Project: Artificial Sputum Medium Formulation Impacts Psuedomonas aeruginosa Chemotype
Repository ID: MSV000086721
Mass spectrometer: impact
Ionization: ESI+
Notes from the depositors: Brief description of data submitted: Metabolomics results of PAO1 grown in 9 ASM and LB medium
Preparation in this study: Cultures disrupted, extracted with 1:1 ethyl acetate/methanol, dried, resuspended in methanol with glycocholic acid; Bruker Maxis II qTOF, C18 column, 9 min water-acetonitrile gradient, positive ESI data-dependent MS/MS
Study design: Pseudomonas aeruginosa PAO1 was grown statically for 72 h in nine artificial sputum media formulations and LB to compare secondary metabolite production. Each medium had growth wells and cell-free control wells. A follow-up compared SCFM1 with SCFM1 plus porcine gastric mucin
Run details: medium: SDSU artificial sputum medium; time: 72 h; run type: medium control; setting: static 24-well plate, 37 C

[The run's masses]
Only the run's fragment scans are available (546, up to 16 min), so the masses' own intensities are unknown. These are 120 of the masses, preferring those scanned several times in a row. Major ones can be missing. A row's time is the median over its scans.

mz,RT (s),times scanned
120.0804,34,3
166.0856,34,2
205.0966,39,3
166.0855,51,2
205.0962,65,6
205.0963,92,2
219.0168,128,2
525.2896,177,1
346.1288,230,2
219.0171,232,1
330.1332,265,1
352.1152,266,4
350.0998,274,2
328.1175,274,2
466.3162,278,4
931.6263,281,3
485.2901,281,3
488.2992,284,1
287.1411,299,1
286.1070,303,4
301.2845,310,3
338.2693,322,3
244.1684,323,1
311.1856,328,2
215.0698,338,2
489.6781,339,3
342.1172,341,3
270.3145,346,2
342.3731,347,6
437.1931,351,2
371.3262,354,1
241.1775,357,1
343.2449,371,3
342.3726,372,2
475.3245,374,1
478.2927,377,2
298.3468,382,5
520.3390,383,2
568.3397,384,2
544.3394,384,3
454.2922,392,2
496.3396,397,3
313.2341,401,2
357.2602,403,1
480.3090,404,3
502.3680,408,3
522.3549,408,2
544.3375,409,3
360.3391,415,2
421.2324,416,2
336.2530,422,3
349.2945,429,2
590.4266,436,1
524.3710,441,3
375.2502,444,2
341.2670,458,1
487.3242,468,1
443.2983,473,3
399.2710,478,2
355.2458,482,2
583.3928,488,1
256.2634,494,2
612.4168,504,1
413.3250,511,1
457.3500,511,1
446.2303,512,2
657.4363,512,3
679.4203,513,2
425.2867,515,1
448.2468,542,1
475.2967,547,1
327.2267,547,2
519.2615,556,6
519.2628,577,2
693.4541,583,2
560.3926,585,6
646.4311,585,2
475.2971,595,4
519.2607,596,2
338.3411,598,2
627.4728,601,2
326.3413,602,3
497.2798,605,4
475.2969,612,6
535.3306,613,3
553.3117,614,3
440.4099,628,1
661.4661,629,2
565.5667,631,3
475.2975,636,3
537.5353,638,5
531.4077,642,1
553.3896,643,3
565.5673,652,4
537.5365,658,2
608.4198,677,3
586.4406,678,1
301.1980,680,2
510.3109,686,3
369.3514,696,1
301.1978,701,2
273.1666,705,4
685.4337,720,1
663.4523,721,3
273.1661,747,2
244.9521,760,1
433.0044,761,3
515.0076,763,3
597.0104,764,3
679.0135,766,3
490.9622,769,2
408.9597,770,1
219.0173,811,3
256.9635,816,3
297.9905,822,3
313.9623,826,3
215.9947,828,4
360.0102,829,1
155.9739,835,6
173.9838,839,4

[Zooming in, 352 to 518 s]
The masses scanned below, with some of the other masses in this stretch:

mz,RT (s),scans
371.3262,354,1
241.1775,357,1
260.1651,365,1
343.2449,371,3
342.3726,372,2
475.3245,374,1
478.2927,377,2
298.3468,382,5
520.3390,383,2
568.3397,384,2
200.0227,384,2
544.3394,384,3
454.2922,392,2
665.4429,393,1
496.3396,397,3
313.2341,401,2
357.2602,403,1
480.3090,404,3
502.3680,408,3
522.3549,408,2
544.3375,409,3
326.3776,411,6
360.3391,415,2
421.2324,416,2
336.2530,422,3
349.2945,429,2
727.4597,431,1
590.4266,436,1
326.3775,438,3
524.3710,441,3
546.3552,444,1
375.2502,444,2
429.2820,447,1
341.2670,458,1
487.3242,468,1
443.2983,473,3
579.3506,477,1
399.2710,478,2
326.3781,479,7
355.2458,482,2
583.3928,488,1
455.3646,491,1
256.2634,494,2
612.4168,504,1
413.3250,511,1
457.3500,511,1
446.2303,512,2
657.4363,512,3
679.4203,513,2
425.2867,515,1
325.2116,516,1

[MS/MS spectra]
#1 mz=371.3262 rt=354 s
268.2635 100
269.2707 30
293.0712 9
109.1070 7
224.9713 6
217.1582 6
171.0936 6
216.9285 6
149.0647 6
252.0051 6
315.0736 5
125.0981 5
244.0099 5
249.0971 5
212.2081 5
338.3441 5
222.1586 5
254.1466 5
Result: Ion formula probably C21H43N2O3+.
Peaks:
- m/z 268.2635 C17H34NO+

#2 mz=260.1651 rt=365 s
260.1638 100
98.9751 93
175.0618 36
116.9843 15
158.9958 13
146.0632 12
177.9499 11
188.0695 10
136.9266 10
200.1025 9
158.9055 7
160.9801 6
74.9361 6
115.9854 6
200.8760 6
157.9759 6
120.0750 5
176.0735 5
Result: Likely calcium adduct ion: CaC10H26N3O2+.

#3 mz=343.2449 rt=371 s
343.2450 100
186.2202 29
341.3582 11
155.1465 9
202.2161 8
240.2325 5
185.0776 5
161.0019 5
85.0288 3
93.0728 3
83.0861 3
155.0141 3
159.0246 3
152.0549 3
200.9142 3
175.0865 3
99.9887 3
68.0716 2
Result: No confident formula. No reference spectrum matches.

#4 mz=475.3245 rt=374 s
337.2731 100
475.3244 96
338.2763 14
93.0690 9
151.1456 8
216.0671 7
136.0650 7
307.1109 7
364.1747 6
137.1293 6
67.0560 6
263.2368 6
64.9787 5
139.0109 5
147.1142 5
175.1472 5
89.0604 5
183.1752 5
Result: Ion formula probably C25H47O8+.
Peaks:
- m/z 475.3244 precursor
- m/z 337.2731 C21H37O3+
- m/z 263.2368 C18H31O+
- m/z 175.1472 C13H19+
- m/z 93.0690 C7H9+
- m/z 89.0604 C4H9O2+
Structure candidates for C25H46O8 [M+H]+, most likely first:
- 0.29 2-O-[(3r,7r)-3,7-bis(acetyloxy) octadecanoyl]-glycerol, CCCCCCCCCCCC(CCCC(CC(=O)OC(CO)CO)OC(C)=O)OC(C)=O
- 0.05 2-O-[(3r,8r)-3,8-bis(acetyloxy)octadecanoyl]-glycerol, CCCCCCCCCCC(CCCCC(CC(=O)OC(CO)CO)OC(C)=O)OC(C)=O
- 0.04 CCCCCCCCCCCCC(CCC(CC(=O)OC(CO)CO)OC(C)=O)OC(C)=O
- 0.03 CCCCCCCCCCCCC(O)CCC(CC(=O)OC(CO)COC(C)=O)OC(C)=O
- 0.59 other

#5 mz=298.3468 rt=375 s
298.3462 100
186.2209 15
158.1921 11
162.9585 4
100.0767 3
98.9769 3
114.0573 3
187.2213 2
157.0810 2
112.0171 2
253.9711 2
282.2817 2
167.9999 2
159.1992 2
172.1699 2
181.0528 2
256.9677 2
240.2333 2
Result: Ion formula probably C20H44N+.

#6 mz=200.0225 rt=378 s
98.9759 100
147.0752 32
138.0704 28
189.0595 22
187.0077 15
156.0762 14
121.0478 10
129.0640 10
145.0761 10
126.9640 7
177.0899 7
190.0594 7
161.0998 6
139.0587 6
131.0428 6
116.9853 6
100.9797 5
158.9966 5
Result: Likely inorganic or metal-containing ion. This scan alone may not settle the call.

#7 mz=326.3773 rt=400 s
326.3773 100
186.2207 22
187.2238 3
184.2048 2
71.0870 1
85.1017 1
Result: Likely Didecyl-dimethylammonium, CCCCCCCCCC[N+](C)(C)CCCCCCCCCC or a close isomer (C22H48N, [M]+).
Peaks:
- m/z 326.3773 precursor
- m/z 186.2207 C12H28N+
- m/z 184.2048 C12H26N+

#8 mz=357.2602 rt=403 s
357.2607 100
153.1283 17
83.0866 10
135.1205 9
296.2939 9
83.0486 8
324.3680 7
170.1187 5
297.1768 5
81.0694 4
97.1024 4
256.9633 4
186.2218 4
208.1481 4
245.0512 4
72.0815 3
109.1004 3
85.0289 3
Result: No confident formula. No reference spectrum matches.

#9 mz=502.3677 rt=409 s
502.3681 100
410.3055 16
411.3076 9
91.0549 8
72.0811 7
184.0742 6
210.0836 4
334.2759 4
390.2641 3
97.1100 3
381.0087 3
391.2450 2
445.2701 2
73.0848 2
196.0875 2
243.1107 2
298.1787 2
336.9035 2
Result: No confident formula. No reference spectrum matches.

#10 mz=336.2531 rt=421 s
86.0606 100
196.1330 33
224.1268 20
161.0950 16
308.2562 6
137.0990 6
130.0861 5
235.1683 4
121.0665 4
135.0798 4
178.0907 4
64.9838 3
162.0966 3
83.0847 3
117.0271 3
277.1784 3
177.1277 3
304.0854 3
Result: Ion C20H34NO3+, likely [M+H]+ of C20H33NO3; structure open.
Peaks:
- m/z 308.2562 C19H34NO2+
- m/z 235.1683 C15H23O2+
- m/z 224.1268 C12H18NO3+
- m/z 196.1330 C11H18NO2+
- m/z 161.0950 C11H13O+
- m/z 130.0861 C6H12NO2+
- m/z 86.0606 C4H8NO+
Structure candidates for C20H33NO3 [M+H]+, most likely first:
- 0.15 CN(C=O)CCOCCOc1ccc(C(C)(C)CC(C)(C)C)cc1 (in silico)
- 0.85 other

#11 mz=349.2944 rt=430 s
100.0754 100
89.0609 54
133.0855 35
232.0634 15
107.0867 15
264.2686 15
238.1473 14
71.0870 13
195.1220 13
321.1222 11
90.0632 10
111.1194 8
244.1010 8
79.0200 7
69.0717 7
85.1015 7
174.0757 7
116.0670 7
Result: Ion formula probably C19H41O5+. This scan alone may not settle the call. Much of the strong signal is not assigned to this ion.

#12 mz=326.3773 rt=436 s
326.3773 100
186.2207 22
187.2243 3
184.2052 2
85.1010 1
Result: Likely Didecyl-dimethylammonium, CCCCCCCCCC[N+](C)(C)CCCCCCCCCC or a close isomer (C22H48N, [M]+). Class: Organonitrogen compounds.
Peaks:
- m/z 326.3773 precursor
- m/z 186.2207 C12H28N+
- m/z 184.2052 C12H26N+

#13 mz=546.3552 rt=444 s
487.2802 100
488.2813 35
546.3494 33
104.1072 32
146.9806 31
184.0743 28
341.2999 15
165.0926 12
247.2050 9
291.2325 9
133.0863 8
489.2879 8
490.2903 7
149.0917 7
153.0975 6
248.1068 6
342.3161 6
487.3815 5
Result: Probably LPC 18:0, C26H54NO7P, as [M+Na]+.
Peaks:
- m/z 546.3494 precursor
- m/z 490.2903 C22H46NNaO7P+
- m/z 487.2802 C23H45NaO7P+
- m/z 342.3161 C24H40N+
- m/z 291.2325 C19H31O2+
- m/z 247.2050 C17H27O+
- m/z 146.9806 C2H5NaO4P+
- m/z 104.1072 C5H14NO+

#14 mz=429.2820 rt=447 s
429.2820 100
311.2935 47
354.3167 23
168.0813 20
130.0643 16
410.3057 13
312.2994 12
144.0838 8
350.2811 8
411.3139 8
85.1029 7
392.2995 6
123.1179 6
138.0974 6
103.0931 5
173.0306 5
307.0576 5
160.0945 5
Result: No confident formula. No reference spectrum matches.

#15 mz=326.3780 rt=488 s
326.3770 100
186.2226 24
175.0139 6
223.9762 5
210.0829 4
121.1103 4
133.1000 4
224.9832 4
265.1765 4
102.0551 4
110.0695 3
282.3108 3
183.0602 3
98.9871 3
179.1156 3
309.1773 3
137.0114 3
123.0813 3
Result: Ion formula probably C22H48N+.

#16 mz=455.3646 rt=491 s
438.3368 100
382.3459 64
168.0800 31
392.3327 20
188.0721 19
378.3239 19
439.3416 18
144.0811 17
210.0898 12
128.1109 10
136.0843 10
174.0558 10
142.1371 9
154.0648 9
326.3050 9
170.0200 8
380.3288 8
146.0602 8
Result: Ion C29H47N2O2+, likely [M+H]+ of C29H46N2O2; structure open.
Peaks:
- m/z 438.3368 C29H44NO2+
- m/z 382.3459 C27H44N+
- m/z 380.3288 C27H42N+
- m/z 378.3239 C23H42N2O2+•
- m/z 326.3050 C20H40NO2+
- m/z 210.0898 C14H12NO+
- m/z 168.0800 C12H10N+
- m/z 154.0648 C11H8N+
- m/z 146.0602 C9H8NO+
- m/z 144.0811 C10H10N+
Structure candidates for C29H46N2O2 [M+H]+, most likely first:
- 0.20 CCCCCCCCCCCCCCCCCC1NC(C(=O)O)Cc2c1[nH]c1ccccc21 (in silico)
- 0.80 other

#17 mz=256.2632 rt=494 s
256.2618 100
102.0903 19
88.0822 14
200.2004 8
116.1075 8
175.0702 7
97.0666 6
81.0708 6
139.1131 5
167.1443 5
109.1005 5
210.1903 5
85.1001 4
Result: Ion C16H34NO+, likely [M+H]+ of C16H33NO; structure open.

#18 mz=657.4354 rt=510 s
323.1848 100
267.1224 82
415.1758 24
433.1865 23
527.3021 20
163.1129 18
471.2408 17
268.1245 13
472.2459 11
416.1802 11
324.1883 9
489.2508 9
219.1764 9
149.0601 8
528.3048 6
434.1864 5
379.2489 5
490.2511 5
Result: Tentatively CC(C)(C)c1cc(CCC(=O)OCC(CO)(CO)COC(=O)CCc2cc(C(C)(C)C)c(O)c(C(C)(C)C)c2)cc(C(C)(C)C)c1O (C39H60O8, [M+H]+).
Peaks:
- m/z 527.3021 C31H43O7+
- m/z 472.2459 C27H36O7+•
- m/z 433.1865 C23H29O8+
- m/z 415.1758 C23H27O7+
- m/z 379.2489 C22H35O5+
- m/z 323.1848 C18H27O5+
- m/z 267.1224 C14H19O5+
- m/z 149.0601 C9H9O2+
Structure candidates for C39H60O8 [M+H]+, most likely first:
- 0.64 CC(C)(C)c1cc(CCC(=O)OCC(CO)(CO)COC(=O)CCc2cc(C(C)(C)C)c(O)c(C(C)(C)C)c2)cc(C(C)(C)C)c1O
- 0.07 CC(C)(C)c1cc(CCC(=O)OCC(C)(COC(=O)CCc2cc(C(C)(C)C)c(O)c(C(C)(C)C)c2)C(O)O)cc(C(C)(C)C)c1O
- 0.29 other

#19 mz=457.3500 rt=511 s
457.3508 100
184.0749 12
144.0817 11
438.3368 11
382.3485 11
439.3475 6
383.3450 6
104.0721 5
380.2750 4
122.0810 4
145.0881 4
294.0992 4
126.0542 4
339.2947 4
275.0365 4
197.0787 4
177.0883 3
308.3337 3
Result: No confident formula. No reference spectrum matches.

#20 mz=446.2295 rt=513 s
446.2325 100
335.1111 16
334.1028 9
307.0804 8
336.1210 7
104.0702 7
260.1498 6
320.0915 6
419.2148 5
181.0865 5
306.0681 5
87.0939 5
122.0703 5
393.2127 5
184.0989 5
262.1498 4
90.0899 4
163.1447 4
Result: No confident formula. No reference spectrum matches.

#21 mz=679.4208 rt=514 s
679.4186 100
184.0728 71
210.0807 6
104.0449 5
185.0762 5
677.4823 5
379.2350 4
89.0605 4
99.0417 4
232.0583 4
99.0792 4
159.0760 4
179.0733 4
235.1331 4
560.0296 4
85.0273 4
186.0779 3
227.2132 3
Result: Elutes with scan 18, and together they fit one molecule, C39H60O8, as [M+H]+ there and [M+Na]+ here. Without that clue: No confident formula. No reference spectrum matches.

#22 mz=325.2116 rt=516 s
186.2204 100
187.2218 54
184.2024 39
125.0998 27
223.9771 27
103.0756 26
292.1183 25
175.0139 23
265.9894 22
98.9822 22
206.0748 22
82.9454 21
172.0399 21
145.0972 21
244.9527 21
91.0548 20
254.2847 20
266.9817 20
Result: No confident formula. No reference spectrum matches.

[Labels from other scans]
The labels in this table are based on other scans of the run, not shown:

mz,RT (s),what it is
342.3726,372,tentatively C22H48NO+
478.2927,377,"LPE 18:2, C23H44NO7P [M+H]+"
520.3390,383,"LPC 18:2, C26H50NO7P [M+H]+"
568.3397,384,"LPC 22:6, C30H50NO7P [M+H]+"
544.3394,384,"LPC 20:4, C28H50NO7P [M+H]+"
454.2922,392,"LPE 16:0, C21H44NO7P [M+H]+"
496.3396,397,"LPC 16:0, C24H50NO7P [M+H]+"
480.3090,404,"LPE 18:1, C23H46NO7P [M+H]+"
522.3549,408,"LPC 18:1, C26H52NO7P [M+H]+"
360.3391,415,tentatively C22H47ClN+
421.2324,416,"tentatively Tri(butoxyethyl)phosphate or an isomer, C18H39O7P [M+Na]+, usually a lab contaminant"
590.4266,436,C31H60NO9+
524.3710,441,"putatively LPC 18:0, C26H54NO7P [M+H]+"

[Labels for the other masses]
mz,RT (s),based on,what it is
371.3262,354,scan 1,tentatively C21H43N2O3+
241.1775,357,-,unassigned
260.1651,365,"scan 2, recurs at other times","probably a calcium adduct ion (perhaps background, or a peak's tail)"
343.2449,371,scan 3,unassigned
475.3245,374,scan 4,tentatively C25H47O8+
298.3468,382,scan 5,tentatively C20H44N+
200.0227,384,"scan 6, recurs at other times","probably an inorganic or metal-containing ion (perhaps background, or a peak's tail)"
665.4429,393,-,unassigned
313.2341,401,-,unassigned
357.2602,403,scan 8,unassigned
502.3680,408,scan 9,unassigned
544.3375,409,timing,probably [M+Na]+ of the molecule that gives 522.3549 (LPC 18:1)
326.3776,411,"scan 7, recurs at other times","likely Didecyl-dimethylammonium or an isomer, C22H48N [M]+, usually a lab contaminant (perhaps background, or a peak's tail)"
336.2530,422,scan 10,probably C20H33NO3 [M+H]+
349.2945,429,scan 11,tentatively C19H41O5+ (the spectrum may be mixed)
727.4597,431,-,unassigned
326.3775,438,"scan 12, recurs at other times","likely Didecyl-dimethylammonium or an isomer, C22H48N [M]+, usually a lab contaminant (perhaps background, or a peak's tail)"
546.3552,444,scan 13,"likely LPC 18:0, C26H54NO7P [M+Na]+"
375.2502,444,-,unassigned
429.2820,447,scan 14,unassigned
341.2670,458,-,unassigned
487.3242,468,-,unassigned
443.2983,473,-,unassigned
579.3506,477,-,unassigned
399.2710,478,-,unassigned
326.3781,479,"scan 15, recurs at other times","tentatively C22H48N+ (perhaps background, or a peak's tail)"
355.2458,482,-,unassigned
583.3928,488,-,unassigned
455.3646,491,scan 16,probably C29H46N2O2 [M+H]+
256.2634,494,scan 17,probably C16H33NO [M+H]+
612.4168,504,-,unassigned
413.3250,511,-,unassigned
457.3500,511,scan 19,unassigned
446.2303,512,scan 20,unassigned
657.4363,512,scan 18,"tentatively CC(C)(C)c1cc(CCC(=O)OCC(CO)(CO)COC(=O)CCc2cc(C(C)(C)C)c(O)c(C(C)(C)C)c2)cc(C(C)(C)C)c1O, C39H60O8 [M+H]+, usually a lab contaminant"
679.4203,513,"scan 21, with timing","probably [M+Na]+ of the molecule that gives 657.4363 (C39H60O8), usually a lab contaminant"
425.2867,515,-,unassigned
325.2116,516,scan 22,unassigned

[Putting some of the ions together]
- At 408 s, 2 masses probably come from one molecule, LPC 18:1 (C26H52NO7P): 522.3549 [M+H]+ and 544.3375 [M+Na]+.
- At 512 s, 2 masses probably come from one molecule, tentatively CC(C)(C)c1cc(CCC(=O)OCC(CO)(CO)COC(=O)CCc2cc(C(C)(C)C)c(O)c(C(C)(C)C)c2)cc(C(C)(C)C)c1O (C39H60O8), usually a lab contaminant: 657.4363 [M+H]+ and 679.4203 [M+Na]+.